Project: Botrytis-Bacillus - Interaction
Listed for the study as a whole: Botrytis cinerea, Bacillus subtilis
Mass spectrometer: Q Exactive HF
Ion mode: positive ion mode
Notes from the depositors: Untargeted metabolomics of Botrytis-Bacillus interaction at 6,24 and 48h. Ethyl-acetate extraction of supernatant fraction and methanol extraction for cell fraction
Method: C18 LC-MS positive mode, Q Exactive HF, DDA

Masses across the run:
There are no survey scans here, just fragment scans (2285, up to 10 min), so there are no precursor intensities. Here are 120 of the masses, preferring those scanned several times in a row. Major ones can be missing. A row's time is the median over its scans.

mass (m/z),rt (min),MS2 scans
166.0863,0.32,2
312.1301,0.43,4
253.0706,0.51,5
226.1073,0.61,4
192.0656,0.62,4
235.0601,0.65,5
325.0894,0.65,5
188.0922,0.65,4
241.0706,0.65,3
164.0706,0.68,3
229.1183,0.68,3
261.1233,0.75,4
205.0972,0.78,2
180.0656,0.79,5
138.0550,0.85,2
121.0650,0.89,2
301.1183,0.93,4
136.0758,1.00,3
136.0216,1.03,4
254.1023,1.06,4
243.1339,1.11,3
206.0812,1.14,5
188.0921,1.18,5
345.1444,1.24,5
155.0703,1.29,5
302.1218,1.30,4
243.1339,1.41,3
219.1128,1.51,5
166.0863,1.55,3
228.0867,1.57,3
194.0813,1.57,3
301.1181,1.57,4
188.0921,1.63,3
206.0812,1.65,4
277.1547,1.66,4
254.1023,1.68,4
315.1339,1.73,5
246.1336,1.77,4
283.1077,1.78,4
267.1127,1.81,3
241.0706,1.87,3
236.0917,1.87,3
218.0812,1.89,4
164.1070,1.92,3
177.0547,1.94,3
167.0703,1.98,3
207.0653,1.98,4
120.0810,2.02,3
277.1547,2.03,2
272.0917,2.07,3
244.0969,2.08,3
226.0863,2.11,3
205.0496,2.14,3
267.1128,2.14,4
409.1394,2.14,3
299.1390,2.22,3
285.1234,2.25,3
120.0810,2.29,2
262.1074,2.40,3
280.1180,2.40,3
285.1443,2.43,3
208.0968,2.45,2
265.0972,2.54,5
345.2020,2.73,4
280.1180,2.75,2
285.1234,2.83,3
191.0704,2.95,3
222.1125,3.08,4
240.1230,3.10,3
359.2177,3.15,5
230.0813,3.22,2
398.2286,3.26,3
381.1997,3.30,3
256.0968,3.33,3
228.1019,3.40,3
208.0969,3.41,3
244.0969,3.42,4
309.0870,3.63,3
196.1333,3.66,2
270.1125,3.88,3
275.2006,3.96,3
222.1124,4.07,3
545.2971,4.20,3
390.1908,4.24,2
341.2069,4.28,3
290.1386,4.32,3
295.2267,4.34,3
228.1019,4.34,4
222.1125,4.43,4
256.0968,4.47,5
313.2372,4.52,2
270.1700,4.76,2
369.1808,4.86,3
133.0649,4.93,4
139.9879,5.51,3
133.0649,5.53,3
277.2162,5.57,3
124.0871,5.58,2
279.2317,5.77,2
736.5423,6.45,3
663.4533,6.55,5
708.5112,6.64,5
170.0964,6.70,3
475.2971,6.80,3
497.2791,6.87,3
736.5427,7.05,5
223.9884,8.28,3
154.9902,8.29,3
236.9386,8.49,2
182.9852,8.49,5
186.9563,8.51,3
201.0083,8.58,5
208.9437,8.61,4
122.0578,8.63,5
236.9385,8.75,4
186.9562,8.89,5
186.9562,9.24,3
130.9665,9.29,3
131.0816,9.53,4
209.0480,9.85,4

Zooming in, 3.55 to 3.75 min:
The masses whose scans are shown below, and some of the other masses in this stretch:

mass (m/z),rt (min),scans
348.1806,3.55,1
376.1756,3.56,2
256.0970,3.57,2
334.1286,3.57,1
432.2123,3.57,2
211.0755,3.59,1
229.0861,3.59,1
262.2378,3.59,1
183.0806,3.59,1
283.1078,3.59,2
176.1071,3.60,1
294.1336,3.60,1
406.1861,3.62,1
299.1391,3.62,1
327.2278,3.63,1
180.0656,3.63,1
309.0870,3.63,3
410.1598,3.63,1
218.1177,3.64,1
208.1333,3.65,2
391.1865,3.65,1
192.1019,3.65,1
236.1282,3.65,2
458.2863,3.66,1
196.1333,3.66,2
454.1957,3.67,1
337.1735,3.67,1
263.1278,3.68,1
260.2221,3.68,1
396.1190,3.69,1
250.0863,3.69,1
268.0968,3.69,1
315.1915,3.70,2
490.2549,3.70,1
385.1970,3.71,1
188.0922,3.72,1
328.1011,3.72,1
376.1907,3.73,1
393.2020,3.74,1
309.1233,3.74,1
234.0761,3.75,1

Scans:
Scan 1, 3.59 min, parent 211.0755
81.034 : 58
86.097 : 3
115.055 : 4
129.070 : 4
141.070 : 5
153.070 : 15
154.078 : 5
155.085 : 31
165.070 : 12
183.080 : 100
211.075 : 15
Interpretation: Composition C14H11O2+; not identified further.
Annotated peaks: 81.034: C5H5O+ loss of C9H6O; 115.055: C9H7+ loss of C5H4O2; 141.070: C11H9+ loss of C3H2O2; 153.070: C12H9+ loss of C2H2O2; 155.085: C12H11+ loss of C2O2; 165.070: C13H9+ loss of CH2O2; 183.080: C13H11O+ loss of CO; 211.075: precursor

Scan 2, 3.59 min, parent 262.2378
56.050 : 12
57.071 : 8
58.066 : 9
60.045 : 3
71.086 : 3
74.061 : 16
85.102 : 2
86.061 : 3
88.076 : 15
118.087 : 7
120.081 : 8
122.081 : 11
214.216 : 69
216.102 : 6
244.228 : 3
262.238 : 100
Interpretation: Composition C14H32NO3+; not identified further.
Annotated peaks: 56.050: C3H6N+; 57.071: C4H9+; 58.066: C3H8N+; 71.086: C5H11+ loss of C9H21NO3; 74.061: C3H8NO+ loss of C11H24O2; 86.061: C4H8NO+; 88.076: C4H10NO+ loss of C10H22O2; 118.087: C5H12NO2+ loss of C9H20O; 122.081: C4H12NO3+ loss of C10H20; 214.216: C13H28NO+ loss of CH4O2; 244.228: C14H30NO2+ loss of H2O; 262.238: precursor

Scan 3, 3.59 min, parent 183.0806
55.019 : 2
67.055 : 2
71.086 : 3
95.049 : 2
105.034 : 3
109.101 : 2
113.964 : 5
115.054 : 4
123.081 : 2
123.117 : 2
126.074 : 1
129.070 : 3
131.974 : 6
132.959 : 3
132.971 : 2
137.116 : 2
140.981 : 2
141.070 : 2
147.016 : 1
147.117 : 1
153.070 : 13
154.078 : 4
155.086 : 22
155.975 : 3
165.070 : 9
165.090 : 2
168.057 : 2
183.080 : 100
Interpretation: Composition C13H11O+; not identified further.
Annotated peaks: 55.019: C3H3O+ loss of C10H8; 67.055: C5H7+ loss of C8H4O; 95.049: C6H7O+ loss of C7H4; 105.034: C7H5O+ loss of C6H6; 115.054: C9H7+ loss of C4H4O; 129.070: C10H9+ loss of C3H2O; 141.070: C11H9+ loss of C2H2O; 153.070: C12H9+ loss of CH2O; 154.078: C12H10+•; 155.086: C12H11+ loss of CO; 165.070: C13H9+ loss of H2O; 183.080: precursor

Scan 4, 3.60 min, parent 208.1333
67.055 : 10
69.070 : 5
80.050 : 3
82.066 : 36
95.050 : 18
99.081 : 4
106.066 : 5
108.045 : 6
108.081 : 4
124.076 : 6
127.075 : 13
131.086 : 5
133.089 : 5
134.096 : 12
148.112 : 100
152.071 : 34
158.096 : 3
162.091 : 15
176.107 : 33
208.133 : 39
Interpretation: Composition C12H18NO2+; not identified further.
Annotated peaks: 67.055: C5H7+ loss of C7H11NO2; 69.070: C5H9+ loss of C7H9NO2; 82.066: C5H8N+ loss of C7H10O2; 95.050: C6H7O+ loss of C6H11NO; 99.081: C6H11O+ loss of C6H7NO; 106.066: C7H8N+ loss of C5H10O2; 108.045: C6H6NO+ loss of C6H12O; 124.076: C7H10NO+ loss of C5H8O; 127.075: C7H11O2+ loss of C5H7N; 131.086: C10H11+ loss of C2H7NO2; 134.096: C9H12N+ loss of C3H6O2; 148.112: C10H14N+ loss of C2H4O2; 152.071: C8H10NO2+ loss of C4H8; 162.091: C10H12NO+ loss of C2H6O; 176.107: C11H14NO+ loss of CH4O; 208.133: precursor

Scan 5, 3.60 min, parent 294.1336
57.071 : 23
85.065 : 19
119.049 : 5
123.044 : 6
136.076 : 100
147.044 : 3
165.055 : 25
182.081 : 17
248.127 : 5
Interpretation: C15H20NO5+; most likely C15H19NO5 as [M+H]+. No structure assigned.
Annotated peaks: 57.071: C4H9+; 85.065: C5H9O+; 119.049: C8H7O+ loss of C7H13NO4; 123.044: C7H7O2+ loss of C8H13NO3; 136.076: C8H10NO+ loss of C7H10O4; 165.055: C9H9O3+ loss of C6H11NO2; 182.081: C9H12NO3+ loss of C6H8O2

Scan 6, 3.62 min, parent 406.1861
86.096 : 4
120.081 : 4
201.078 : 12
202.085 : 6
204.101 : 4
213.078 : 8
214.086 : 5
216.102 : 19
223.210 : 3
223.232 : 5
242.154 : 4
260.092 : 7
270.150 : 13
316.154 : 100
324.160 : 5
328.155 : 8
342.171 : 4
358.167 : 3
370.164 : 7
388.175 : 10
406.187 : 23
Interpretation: C21H28NO7+; most likely C21H27NO7 as [M+H]+. No structure assigned.
Annotated peaks: 120.081: C8H10N+; 201.078: C12H11NO2+•; 214.086: C13H12NO2+ loss of C8H16O5; 216.102: C13H14NO2+ loss of C8H14O5; 260.092: C14H14NO4+ loss of C7H14O3; 270.150: C17H20NO2+ loss of C4H8O5; 316.154: C18H22NO4+ loss of C3H6O3; 324.160: C20H22NO3+; 328.155: C19H22NO4+ loss of C2H6O3; 406.187: precursor

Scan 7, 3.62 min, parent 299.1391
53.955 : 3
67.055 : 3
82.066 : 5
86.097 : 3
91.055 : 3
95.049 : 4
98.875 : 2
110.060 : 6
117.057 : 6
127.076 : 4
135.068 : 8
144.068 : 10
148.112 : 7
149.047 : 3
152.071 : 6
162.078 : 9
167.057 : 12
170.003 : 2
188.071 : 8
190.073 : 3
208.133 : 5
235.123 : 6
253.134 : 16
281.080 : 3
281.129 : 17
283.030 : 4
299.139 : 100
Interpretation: Composition C17H19N2O3+; not identified further.
Annotated peaks: 67.055: C5H7+; 82.066: C5H8N+; 86.097: C5H12N+; 91.055: C7H7+; 95.049: C6H7O+; 110.060: C6H8NO+ loss of C11H11NO2; 117.057: C8H7N+•; 127.076: C7H11O2+ loss of C10H8N2O; 135.068: C8H9NO+•; 144.068: C9H8N2+•; 148.112: C10H14N+ loss of C7H5NO3; 149.047: C8H7NO2+•; 152.071: C8H10NO2+ loss of C9H9NO; 162.078: C9H10N2O+•; 167.057: C8H9NO3+•; 188.071: C11H10NO2+ loss of C6H9NO; 235.123: C16H15N2+ loss of CH2O2 + H2O; 253.134: C16H17N2O+ loss of CH2O2; 281.129: C17H17N2O2+ loss of H2O; 299.139: precursor

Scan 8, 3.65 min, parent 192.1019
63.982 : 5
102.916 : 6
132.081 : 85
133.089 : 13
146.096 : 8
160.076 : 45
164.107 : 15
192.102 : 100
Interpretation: Composition C11H14NO2+; not identified further.
Annotated peaks: 132.081: C9H10N+ loss of C2H4O2; 146.096: C10H12N+ loss of CH2O2; 160.076: C10H10NO+ loss of CH4O; 164.107: C10H14NO+ loss of CO; 192.102: precursor

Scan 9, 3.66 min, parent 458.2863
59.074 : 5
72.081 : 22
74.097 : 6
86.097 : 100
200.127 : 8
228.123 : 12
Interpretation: Composition C22H40N3O7+; not identified further.
Annotated peaks: 72.081: C4H10N+; 74.097: C4H12N+; 86.097: C5H12N+; 228.123: C11H18NO4+

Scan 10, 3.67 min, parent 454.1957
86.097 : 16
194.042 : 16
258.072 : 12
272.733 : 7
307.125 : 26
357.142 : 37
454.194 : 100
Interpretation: C22H29N3NaO6+; most likely C22H29N3O6 as [M+Na]+. No structure assigned.
Annotated peaks: 86.097: C5H12N+; 194.042: C7H9NNaO4+; 258.072: C9H12N3O6+ loss of C13H17Na; 357.142: C17H22N2NaO5+ loss of C5H7NO; 454.194: precursor

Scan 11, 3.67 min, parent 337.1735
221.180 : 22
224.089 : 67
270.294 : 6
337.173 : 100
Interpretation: Ion formula probably C15H26N2NaO5+.
Annotated peaks: 224.089: C9H15NNaO4+ loss of C6H11NO; 337.173: precursor

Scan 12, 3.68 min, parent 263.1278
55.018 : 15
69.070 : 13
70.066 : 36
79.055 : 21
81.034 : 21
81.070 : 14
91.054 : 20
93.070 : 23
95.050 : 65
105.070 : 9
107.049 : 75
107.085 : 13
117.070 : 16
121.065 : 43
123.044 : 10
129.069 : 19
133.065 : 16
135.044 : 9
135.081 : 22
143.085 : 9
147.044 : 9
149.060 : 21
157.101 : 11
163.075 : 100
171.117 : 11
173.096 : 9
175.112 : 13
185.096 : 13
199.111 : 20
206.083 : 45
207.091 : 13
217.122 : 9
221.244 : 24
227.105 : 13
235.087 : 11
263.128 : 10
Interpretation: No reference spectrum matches. No confident formula. Neutral losses: CH2O2 + H2O to 199.111, C6H10O4 to 117.070. Fragments with one fitting formula: 157.101 C12H13+, 143.085 C11H11+, 135.081 C9H11O+, 133.065 C9H9O+, 123.044 C7H7O2+, 121.065 C8H9O+, 117.070 C9H9+, 107.085 C8H11+, 107.049 C7H7O+, 105.070 C8H9+, 95.050 C6H7O+, 93.070 C7H9+, 91.054 C7H7+, 81.070 C6H9+, 81.034 C5H5O+, 79.055 C6H7+, 70.066 C4H8N+, 69.070 C5H9+, 55.018 C3H3O+. Commonly read as 91.054 (benzyl or tropylium), 70.066 (proline immonium), though other structures fit.

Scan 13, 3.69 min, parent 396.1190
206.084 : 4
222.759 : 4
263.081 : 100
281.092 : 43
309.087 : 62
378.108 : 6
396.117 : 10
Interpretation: C20H18N3O6+; most likely C20H17N3O6 as [M+H]+. No structure assigned.
Ranked candidates for C20H17N3O6 [M+H]+: O=C(NC(CO)C(=O)O)c1cc2c([nH]c3ccccc32)c(-c2ccc(CO)o2)n1 (in silico): 0.20; something else: 0.80
Annotated peaks: 263.081: C16H11N2O2+ loss of C4H7NO4; 281.092: C16H13N2O3+ loss of C4H5NO3; 309.087: C17H13N2O4+ loss of C3H5NO2; 396.117: precursor

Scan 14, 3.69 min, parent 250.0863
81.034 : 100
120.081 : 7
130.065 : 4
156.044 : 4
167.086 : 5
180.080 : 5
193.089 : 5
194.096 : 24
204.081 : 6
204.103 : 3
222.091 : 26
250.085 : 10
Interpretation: Composition C16H12NO2+; not identified further.
Annotated peaks: 81.034: C5H5O+ loss of C11H7NO; 156.044: C10H6NO+ loss of C6H6O; 167.086: C13H11+ loss of C3HNO2; 180.080: C13H10N+ loss of C3H2O2; 194.096: C14H12N+ loss of C2O2; 204.081: C15H10N+ loss of CH2O2; 222.091: C15H12NO+ loss of CO; 250.085: precursor

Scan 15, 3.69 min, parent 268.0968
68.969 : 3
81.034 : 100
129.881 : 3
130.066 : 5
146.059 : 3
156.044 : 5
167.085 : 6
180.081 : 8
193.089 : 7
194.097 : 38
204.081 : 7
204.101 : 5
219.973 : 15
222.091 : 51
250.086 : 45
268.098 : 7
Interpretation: C16H14NO3+; most likely C16H13NO3 as [M+H]+. No structure assigned.
Annotated peaks: 81.034: C5H5O+ loss of C11H9NO2; 130.066: C9H8N+ loss of C7H6O3; 156.044: C10H6NO+ loss of C6H8O2; 167.085: C13H11+ loss of C3H3NO3; 180.081: C13H10N+ loss of C3H4O3; 194.097: C14H12N+ loss of C2H2O3; 204.081: C15H10N+ loss of CH2O2 + H2O; 222.091: C15H12NO+ loss of CH2O2; 250.086: C16H12NO2+ loss of H2O; 268.098: precursor

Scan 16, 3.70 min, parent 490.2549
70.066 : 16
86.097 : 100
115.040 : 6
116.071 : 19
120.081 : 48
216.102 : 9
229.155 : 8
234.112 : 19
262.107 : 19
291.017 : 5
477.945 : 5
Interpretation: C25H36N3O7+; most likely C25H35N3O7 as [M+H]+. No structure assigned.
Ranked candidates for C25H35N3O7 [M+H]+: CCC(C)C(NC(=O)C(Cc1ccccc1)NC(=O)CCCC(=O)O)C(=O)N1CCCC1C(=O)O (in silico): 0.22; something else: 0.78
Annotated peaks: 70.066: C4H8N+; 86.097: C5H12N+; 115.040: C5H7O3+; 116.071: C5H10NO2+; 120.081: C8H10N+; 216.102: C13H14NO2+; 229.155: C11H21N2O3+; 262.107: C14H16NO4+

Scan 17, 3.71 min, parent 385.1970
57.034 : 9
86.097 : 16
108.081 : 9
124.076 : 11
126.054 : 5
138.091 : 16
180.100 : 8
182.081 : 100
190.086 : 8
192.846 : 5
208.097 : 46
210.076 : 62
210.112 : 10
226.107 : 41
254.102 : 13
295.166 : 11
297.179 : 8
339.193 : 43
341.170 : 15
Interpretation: C18H29N2O7+; most likely C18H28N2O7 as [M+H]+. No structure assigned.
Annotated peaks: 57.034: C3H5O+; 86.097: C5H12N+; 108.081: C7H10N+; 124.076: C7H10NO+; 126.054: C6H8NO2+; 138.091: C8H12NO+; 182.081: C9H12NO3+; 190.086: C11H12NO2+ loss of C7H17NO5; 208.097: C11H14NO3+ loss of C7H15NO4; 210.076: C10H12NO4+ loss of C8H17NO3; 254.102: C12H16NO5+ loss of C6H13NO2; 295.166: C15H23N2O4+ loss of C3H6O3; 339.193: C17H27N2O5+ loss of CH2O2

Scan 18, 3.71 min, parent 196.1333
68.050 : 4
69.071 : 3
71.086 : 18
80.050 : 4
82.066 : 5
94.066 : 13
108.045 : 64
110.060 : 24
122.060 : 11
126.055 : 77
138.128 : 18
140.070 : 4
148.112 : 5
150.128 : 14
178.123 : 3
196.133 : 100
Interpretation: Composition C11H18NO2+; not identified further.
Annotated peaks: 68.050: C4H6N+ loss of C7H12O2; 69.071: C5H9+ loss of C6H9NO2; 71.086: C5H11+ loss of C6H7NO2; 80.050: C5H6N+ loss of C6H12O2; 82.066: C5H8N+ loss of C6H10O2; 94.066: C6H8N+ loss of C5H10O2; 108.045: C6H6NO+ loss of C5H12O; 110.060: C6H8NO+ loss of C5H10O; 122.060: C7H8NO+ loss of C4H10O; 126.055: C6H8NO2+ loss of C5H10; 138.128: C9H16N+ loss of C2H2O2; 140.070: C7H10NO2+ loss of C4H8; 148.112: C10H14N+ loss of CH4O2; 150.128: C10H16N+ loss of CH2O2; 178.123: C11H16NO+ loss of H2O; 196.133: precursor

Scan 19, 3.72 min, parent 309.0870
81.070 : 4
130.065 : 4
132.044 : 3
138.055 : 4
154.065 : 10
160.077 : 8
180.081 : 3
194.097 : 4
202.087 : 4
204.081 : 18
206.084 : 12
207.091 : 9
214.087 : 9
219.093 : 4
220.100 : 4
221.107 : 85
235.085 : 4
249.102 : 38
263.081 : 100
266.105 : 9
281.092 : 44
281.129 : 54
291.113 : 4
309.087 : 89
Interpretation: Composition C17H13N2O4+; not identified further. May be an in-source fragment.
Annotated peaks: 130.065: C9H8N+ loss of C8H5NO4; 138.055: C7H8NO2+ loss of C10H5NO2; 154.065: C11H8N+ loss of C6H5NO4; 204.081: C15H10N+ loss of C2H3NO4; 206.084: C14H10N2+•; 221.107: C15H13N2+ loss of C2O4; 263.081: C16H11N2O2+ loss of CH2O2; 281.092: C16H13N2O3+ loss of CO; 309.087: precursor

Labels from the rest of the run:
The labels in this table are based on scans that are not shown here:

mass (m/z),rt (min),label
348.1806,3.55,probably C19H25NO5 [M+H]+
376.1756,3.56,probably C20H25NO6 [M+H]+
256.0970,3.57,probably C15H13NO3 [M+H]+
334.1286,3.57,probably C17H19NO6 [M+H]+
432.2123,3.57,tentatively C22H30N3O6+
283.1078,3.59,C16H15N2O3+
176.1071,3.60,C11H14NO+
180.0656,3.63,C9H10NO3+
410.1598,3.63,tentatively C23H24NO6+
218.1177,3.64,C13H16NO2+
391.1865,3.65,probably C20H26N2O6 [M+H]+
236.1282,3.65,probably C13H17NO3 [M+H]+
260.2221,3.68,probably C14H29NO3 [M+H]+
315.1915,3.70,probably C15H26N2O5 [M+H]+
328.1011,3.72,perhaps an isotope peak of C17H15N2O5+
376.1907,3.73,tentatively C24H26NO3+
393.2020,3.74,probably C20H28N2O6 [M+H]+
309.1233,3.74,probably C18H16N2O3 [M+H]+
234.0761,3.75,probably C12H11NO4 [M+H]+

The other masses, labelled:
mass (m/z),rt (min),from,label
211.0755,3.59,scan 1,C14H11O2+
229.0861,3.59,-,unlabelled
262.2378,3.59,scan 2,C14H32NO3+
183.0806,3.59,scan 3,C13H11O+
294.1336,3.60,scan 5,probably C15H19NO5 [M+H]+
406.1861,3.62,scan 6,probably C21H27NO7 [M+H]+
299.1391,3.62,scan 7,C17H19N2O3+
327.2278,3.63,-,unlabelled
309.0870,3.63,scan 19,C17H13N2O4+
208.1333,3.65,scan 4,C12H18NO2+
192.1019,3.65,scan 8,C11H14NO2+
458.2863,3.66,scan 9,C22H40N3O7+
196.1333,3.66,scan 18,C11H18NO2+
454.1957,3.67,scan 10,probably C22H29N3O6 [M+Na]+
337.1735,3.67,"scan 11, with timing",probably [M+Na]+ of the molecule that gives 315.1915 (C15H26N2O5)
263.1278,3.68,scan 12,unlabelled
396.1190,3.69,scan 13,probably C20H17N3O6 [M+H]+
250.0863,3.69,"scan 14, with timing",probably [M+H-H2O]+ of the molecule that gives 268.0968 (C16H13NO3)
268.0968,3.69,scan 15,probably C16H13NO3 [M+H]+
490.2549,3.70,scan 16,probably C25H35N3O7 [M+H]+
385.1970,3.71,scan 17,probably C18H28N2O7 [M+H]+
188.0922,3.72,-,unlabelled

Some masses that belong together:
- At 3.69 min, 2 masses probably come from one molecule, C16H13NO3: 268.0968 [M+H]+ and 250.0863 [M+H-H2O]+.
- At 3.70 min, 2 masses probably come from one molecule, C15H26N2O5: 315.1915 [M+H]+ and 337.1735 [M+Na]+.